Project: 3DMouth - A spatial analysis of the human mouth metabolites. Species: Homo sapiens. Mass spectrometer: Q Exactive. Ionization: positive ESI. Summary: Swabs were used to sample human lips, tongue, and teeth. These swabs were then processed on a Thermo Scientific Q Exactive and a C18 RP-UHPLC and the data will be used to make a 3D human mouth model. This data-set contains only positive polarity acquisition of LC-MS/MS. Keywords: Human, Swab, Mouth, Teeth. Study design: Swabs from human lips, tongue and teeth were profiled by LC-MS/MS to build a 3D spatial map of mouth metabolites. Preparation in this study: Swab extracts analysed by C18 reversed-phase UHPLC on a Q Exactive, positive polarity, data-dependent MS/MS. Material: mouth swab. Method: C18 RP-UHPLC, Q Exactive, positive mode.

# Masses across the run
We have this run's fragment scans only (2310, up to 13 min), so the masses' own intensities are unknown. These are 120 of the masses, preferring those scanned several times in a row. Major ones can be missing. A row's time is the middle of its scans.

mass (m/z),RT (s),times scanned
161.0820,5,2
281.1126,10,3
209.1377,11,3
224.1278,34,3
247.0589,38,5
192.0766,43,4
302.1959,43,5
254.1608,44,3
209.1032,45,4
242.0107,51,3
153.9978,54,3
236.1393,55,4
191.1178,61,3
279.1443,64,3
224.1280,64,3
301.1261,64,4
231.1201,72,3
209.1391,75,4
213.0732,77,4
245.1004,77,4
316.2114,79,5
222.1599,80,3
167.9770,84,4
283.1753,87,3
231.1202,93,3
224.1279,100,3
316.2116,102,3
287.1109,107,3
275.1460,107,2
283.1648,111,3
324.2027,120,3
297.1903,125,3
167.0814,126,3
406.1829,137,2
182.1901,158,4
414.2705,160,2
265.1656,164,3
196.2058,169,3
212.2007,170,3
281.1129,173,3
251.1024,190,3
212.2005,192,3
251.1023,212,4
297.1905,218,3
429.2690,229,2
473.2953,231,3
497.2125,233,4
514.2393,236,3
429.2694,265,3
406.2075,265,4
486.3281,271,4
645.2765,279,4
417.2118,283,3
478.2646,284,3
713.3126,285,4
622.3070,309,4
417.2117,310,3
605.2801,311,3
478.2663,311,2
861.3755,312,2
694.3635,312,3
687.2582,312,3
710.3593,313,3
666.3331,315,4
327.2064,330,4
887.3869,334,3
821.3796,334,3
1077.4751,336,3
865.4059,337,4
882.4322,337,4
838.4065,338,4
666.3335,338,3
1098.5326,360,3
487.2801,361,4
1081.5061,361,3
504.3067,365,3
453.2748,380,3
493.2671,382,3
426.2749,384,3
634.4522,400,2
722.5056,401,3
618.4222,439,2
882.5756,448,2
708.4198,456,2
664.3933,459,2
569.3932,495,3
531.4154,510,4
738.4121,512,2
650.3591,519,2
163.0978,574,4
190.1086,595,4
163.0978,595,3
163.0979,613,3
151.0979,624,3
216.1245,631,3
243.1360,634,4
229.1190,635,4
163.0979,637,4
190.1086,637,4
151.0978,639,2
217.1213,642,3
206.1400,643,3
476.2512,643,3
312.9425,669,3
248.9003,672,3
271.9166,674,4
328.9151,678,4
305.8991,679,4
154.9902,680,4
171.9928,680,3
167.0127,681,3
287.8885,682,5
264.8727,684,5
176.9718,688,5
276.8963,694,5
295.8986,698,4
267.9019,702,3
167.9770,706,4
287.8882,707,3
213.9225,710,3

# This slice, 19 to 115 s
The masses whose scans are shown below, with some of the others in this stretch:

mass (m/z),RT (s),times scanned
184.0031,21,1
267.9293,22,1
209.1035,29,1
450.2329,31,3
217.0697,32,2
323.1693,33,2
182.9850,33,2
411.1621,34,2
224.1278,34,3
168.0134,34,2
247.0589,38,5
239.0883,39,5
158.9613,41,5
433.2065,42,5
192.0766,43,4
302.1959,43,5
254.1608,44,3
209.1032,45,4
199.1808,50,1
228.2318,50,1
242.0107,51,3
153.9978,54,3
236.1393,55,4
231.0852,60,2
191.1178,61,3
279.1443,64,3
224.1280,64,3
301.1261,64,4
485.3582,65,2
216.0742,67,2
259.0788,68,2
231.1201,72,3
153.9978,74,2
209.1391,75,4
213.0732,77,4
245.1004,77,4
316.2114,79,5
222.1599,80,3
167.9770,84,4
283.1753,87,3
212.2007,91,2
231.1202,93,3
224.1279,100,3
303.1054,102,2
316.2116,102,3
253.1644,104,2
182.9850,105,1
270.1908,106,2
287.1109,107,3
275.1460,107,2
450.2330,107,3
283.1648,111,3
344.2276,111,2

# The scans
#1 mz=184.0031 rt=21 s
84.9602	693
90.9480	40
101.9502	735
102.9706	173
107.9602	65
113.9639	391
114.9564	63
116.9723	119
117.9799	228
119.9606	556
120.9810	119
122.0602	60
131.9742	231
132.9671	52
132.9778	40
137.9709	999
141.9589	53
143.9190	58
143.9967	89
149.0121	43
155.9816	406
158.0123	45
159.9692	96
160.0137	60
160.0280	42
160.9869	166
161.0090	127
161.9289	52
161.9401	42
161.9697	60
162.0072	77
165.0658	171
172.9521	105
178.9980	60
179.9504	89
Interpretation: Likely inorganic or metal-containing ion. (p = 0.80)

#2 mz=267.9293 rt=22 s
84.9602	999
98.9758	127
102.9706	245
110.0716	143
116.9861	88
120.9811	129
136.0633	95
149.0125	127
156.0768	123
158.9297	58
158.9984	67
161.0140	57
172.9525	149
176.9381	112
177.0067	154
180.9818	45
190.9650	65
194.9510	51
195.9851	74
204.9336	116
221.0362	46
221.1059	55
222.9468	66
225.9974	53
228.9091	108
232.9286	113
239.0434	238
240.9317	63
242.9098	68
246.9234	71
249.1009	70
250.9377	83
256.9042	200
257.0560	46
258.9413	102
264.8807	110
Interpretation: Likely inorganic or metal-containing ion. (p = 0.65)

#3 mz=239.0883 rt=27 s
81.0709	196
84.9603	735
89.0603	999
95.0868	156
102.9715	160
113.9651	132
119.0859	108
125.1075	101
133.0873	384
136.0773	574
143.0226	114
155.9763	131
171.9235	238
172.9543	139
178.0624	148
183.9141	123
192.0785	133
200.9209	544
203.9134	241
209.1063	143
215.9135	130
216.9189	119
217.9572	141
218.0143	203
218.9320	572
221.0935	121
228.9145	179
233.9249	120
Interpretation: Low-mass fragments fit 89.0603 C4H9O2+. Possible markers: 89.0603 (polyethylene glycol unit). No formula scored well. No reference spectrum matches.

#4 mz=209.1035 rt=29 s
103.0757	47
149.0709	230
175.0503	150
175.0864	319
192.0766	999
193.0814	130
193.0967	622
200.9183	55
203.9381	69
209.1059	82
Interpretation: Likely formula C9H12N4O2 ([M+H]+, ion C9H13N4O2+). (p = 0.71).
Possible structures for C9H12N4O2 [M+H]+ (probability): [3-(carbamoylamino)-4-methylphenyl]urea, Cc1ccc(NC(N)=O)cc1NC(N)=O 0.41 | [3-(carbamoylamino)-2-methylphenyl]urea, Cc1c(NC(N)=O)cccc1NC(N)=O 0.03 | something else 0.56
Annotated peaks: m/z 103.0757 C5H11O2+ | m/z 149.0709 C8H9N2O+ | m/z 192.0766 C9H10N3O2+ | m/z 209.1059 precursor

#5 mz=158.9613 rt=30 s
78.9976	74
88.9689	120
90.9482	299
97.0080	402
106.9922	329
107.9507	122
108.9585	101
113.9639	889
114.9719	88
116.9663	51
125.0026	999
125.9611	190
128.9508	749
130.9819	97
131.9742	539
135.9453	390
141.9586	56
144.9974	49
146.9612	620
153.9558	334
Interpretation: Likely salt cluster ion. (p = 0.80)

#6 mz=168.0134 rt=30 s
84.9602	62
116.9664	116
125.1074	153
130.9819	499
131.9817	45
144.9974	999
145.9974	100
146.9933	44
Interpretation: Likely inorganic or metal-containing ion. This scan alone may not settle the call. (p = 0.78)

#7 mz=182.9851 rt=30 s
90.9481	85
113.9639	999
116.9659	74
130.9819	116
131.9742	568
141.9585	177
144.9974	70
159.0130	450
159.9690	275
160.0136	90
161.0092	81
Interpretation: Likely inorganic or metal-containing ion. (p = 0.80)

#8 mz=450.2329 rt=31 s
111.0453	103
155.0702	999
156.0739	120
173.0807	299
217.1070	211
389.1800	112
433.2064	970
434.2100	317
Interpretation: Likely 1,4,7,14,17,20-hexaoxacyclohexacosane-8,13,21,26-tetrone, O=C1CCCCC(=O)OCCOCCOC(=O)CCCCC(=O)OCCOCCO1 (C20H32O10, [M+NH4]+). (p = 0.73).
Possible structures for C20H32O10 [M+NH4]+ (probability): 1,4,7,14,17,20-hexaoxacyclohexacosane-8,13,21,26-tetrone, O=C1CCCCC(=O)OCCOCCOC(=O)CCCCC(=O)OCCOCCO1 0.73 | something else 0.27
Annotated peaks: m/z 173.0807 C8H13O4+ | m/z 217.1070 C10H17O5+ | m/z 389.1800 C18H29O9+ | m/z 433.2064 C20H33O10+

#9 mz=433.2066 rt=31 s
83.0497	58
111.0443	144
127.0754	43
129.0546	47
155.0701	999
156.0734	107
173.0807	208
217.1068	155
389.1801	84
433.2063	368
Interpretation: [M+H]+ of C20H32O10; best candidate, uncertain: 1,4,7,14,17,20-hexaoxacyclohexacosane-8,13,21,26-tetrone, O=C1CCCCC(=O)OCCOCCOC(=O)CCCCC(=O)OCCOCCO1. (p = 0.67). Class: Carboxylic acids and derivatives.
Possible structures for C20H32O10 [M+H]+ (probability): 1,4,7,14,17,20-hexaoxacyclohexacosane-8,13,21,26-tetrone, O=C1CCCCC(=O)OCCOCCOC(=O)CCCCC(=O)OCCOCCO1 0.67 | something else 0.33
Annotated peaks: m/z 83.0497 C5H7O+ | m/z 111.0443 C6H7O2+ | m/z 127.0754 C7H11O2+ | m/z 129.0546 C6H9O3+ | m/z 173.0807 C8H13O4+ | m/z 217.1068 C10H17O5+ | m/z 389.1801 C18H29O9+ | m/z 433.2063 precursor

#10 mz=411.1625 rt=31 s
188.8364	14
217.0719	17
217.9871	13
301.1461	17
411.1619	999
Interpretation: Tentative composition C18H28NaO9+. This ion alone may not settle the call.

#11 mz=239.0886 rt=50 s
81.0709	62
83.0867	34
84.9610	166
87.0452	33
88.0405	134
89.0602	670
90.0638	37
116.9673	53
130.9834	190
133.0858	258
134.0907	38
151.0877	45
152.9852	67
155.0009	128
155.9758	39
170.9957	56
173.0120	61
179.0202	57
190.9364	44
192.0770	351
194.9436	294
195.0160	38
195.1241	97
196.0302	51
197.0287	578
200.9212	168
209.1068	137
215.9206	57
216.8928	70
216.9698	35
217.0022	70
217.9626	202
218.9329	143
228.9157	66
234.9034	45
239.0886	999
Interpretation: Ion formula C10H16NaO5+; adduct and structure open. This ion alone may not settle the call.

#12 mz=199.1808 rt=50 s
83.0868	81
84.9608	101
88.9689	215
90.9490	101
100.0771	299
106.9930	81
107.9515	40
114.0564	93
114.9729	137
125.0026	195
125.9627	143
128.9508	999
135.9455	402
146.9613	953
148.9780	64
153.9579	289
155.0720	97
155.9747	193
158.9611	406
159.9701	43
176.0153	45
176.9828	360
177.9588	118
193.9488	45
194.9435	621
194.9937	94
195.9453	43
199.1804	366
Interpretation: Tentative composition C11H23N2O+. This spectrum alone may not be enough to confirm it. Some main peaks are unassigned, so the spectrum may be mixed.

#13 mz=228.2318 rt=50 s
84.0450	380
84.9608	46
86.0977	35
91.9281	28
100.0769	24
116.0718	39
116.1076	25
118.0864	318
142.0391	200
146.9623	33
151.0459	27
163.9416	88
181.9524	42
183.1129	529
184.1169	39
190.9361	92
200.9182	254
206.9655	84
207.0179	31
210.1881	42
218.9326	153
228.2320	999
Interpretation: Ion formula C14H30NO+; adduct and structure open. This scan alone may not settle the call.

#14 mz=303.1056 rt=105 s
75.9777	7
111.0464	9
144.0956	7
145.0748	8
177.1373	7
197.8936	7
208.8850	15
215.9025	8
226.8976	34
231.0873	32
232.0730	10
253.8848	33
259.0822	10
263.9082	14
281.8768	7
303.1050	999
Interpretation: Tentative composition C11H20NaO8+. This scan alone may not settle the call.

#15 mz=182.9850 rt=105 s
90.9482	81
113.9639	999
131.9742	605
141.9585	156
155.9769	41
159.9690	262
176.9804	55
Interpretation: Likely inorganic or metal-containing ion. (p = 0.80)

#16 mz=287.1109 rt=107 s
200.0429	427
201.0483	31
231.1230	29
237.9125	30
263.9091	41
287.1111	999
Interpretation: Likely formula C12H16N4O3 ([M+Na]+, ion C12H16N4NaO3+). This ion alone may not settle the call. (p = 0.81).
Annotated peaks: m/z 200.0429 C8H7N3NaO2+ | m/z 231.1230 C10H16N4NaO+ | m/z 287.1111 precursor

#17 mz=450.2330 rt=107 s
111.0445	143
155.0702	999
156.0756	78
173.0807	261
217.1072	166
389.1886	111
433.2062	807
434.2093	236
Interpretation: Likely 1,4,7,14,17,20-hexaoxacyclohexacosane-8,13,21,26-tetrone, O=C1CCCCC(=O)OCCOCCOC(=O)CCCCC(=O)OCCOCCO1 (C20H32O10, [M+NH4]+). (p = 0.73). Class: Carboxylic acids and derivatives.
Possible structures for C20H32O10 [M+NH4]+ (probability): 1,4,7,14,17,20-hexaoxacyclohexacosane-8,13,21,26-tetrone, O=C1CCCCC(=O)OCCOCCOC(=O)CCCCC(=O)OCCOCCO1 0.73 | something else 0.27
Annotated peaks: m/z 111.0445 C6H7O2+ | m/z 173.0807 C8H13O4+ | m/z 217.1072 C10H17O5+ | m/z 433.2062 C20H33O10+

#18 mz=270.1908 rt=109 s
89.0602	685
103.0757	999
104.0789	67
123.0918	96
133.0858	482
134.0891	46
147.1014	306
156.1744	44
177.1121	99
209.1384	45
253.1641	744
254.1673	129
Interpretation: Best structure, with high confidence: 2,5,8,11,14-Pentaoxahexadecan-16-ol, COCCOCCOCCOCCOCCO (C11H24O6, [M+NH4]+). (p = 0.94). Class: Organooxygen compounds.
Possible structures for C11H24O6 [M+NH4]+ (probability): 2,5,8,11,14-Pentaoxahexadecan-16-ol, COCCOCCOCCOCCOCCO 0.94 | something else 0.06
Annotated peaks: m/z 89.0602 C4H9O2+ | m/z 103.0757 C5H11O2+ from *CCOCCOC | m/z 147.1014 C7H15O3+ from *CCOCCOCCOC | m/z 156.1744 C10H22N+ | m/z 177.1121 C8H17O4+ | m/z 209.1384 C9H21O5+ | m/z 253.1641 C11H25O6+

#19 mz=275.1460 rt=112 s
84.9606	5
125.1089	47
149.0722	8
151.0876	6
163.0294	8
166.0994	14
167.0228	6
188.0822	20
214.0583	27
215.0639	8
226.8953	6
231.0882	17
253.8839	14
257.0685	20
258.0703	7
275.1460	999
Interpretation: Appears at about the same time as scan 18, and together they fit one molecule, C11H24O6, as [M+NH4]+ there and [M+Na]+ here. So this ion is probably C11H24NaO6+.

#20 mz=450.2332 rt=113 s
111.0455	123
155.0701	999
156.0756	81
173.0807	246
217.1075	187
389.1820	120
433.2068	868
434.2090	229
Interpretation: Likely 1,4,7,14,17,20-hexaoxacyclohexacosane-8,13,21,26-tetrone, O=C1CCCCC(=O)OCCOCCOC(=O)CCCCC(=O)OCCOCCO1 (C20H32O10, [M+NH4]+). (p = 0.74). Class: Carboxylic acids and derivatives.
Possible structures for C20H32O10 [M+NH4]+ (probability): 1,4,7,14,17,20-hexaoxacyclohexacosane-8,13,21,26-tetrone, O=C1CCCCC(=O)OCCOCCOC(=O)CCCCC(=O)OCCOCCO1 0.74 | something else 0.26
Annotated peaks: m/z 173.0807 C8H13O4+ | m/z 217.1075 C10H17O5+ | m/z 389.1820 C18H29O9+ | m/z 433.2068 C20H33O10+

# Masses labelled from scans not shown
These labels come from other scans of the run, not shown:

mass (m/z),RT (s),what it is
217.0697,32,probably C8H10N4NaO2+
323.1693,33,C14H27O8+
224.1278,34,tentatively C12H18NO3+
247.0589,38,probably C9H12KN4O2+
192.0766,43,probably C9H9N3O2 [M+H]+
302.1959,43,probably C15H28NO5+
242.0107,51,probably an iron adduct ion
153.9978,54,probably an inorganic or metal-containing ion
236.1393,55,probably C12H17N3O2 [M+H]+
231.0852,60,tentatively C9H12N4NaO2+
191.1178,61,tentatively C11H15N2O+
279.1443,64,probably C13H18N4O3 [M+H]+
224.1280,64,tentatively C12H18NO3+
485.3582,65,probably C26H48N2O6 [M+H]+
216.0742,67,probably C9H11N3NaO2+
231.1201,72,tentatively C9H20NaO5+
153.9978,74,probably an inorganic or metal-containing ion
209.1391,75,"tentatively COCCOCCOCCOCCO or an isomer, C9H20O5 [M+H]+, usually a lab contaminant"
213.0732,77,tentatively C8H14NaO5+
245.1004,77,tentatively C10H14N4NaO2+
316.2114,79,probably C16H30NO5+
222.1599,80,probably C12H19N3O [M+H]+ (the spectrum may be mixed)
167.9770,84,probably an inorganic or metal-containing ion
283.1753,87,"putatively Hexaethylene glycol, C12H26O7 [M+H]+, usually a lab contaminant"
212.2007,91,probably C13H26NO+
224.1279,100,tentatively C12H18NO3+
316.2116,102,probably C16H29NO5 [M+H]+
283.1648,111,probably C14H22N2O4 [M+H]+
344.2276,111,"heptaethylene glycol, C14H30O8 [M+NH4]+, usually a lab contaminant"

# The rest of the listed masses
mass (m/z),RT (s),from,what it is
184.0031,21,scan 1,probably an inorganic or metal-containing ion
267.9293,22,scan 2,probably an inorganic or metal-containing ion
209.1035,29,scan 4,probably C9H12N4O2 [M+H]+
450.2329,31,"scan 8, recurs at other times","likely 1,4,7,14,17,20-hexaoxacyclohexacosane-8,13,21,26-tetrone, C20H32O10 [M+NH4]+, usually a lab contaminant (perhaps background, or a peak's tail)"
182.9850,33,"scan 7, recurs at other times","probably an inorganic or metal-containing ion (perhaps background, or a peak's tail)"
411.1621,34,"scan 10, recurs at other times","tentatively C18H28NaO9+ (perhaps background, or a peak's tail)"
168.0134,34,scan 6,probably an inorganic or metal-containing ion
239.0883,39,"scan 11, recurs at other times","probably C10H16NaO5+ (perhaps background, or a peak's tail)"
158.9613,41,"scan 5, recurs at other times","probably a salt cluster ion (perhaps background, or a peak's tail)"
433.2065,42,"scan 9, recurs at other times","tentatively 1,4,7,14,17,20-hexaoxacyclohexacosane-8,13,21,26-tetrone, C20H32O10 [M+H]+, usually a lab contaminant (perhaps background, or a peak's tail)"
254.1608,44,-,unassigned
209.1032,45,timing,probably [M+NH4]+ of the molecule that gives 192.0766 (C9H9N3O2)
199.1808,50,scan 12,tentatively C11H23N2O+ (the spectrum may be mixed)
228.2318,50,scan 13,probably C14H30NO+
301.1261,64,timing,probably [M+Na]+ of the molecule that gives 279.1443 (C13H18N4O3)
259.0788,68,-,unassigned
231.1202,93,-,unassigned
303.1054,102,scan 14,tentatively C11H20NaO8+
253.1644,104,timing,"probably [M+H]+ of the molecule that gives 270.1908 (2,5,8,11,14-Pentaoxahexadecan-16-ol), usually a lab contaminant"
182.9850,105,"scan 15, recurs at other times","probably an inorganic or metal-containing ion (perhaps background, or a peak's tail)"
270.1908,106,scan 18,"2,5,8,11,14-Pentaoxahexadecan-16-ol, C11H24O6 [M+NH4]+, usually a lab contaminant"
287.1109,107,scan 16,probably C12H16N4O3 [M+Na]+
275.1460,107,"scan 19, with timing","probably [M+Na]+ of the molecule that gives 270.1908 (2,5,8,11,14-Pentaoxahexadecan-16-ol), usually a lab contaminant"
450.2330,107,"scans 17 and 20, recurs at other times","likely 1,4,7,14,17,20-hexaoxacyclohexacosane-8,13,21,26-tetrone, C20H32O10 [M+NH4]+, usually a lab contaminant (perhaps background, or a peak's tail)"

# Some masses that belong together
- At 43 s, 2 masses probably come from one molecule, C9H9N3O2: 192.0766 [M+H]+ and 209.1032 [M+NH4]+.
- At 64 s, 2 masses probably come from one molecule, C13H18N4O3: 279.1443 [M+H]+ and 301.1261 [M+Na]+.
- At 106 s, 3 masses probably come from one molecule, 2,5,8,11,14-Pentaoxahexadecan-16-ol (C11H24O6), usually a lab contaminant: 270.1908 [M+NH4]+, 253.1644 [M+H]+ and 275.1460 [M+Na]+.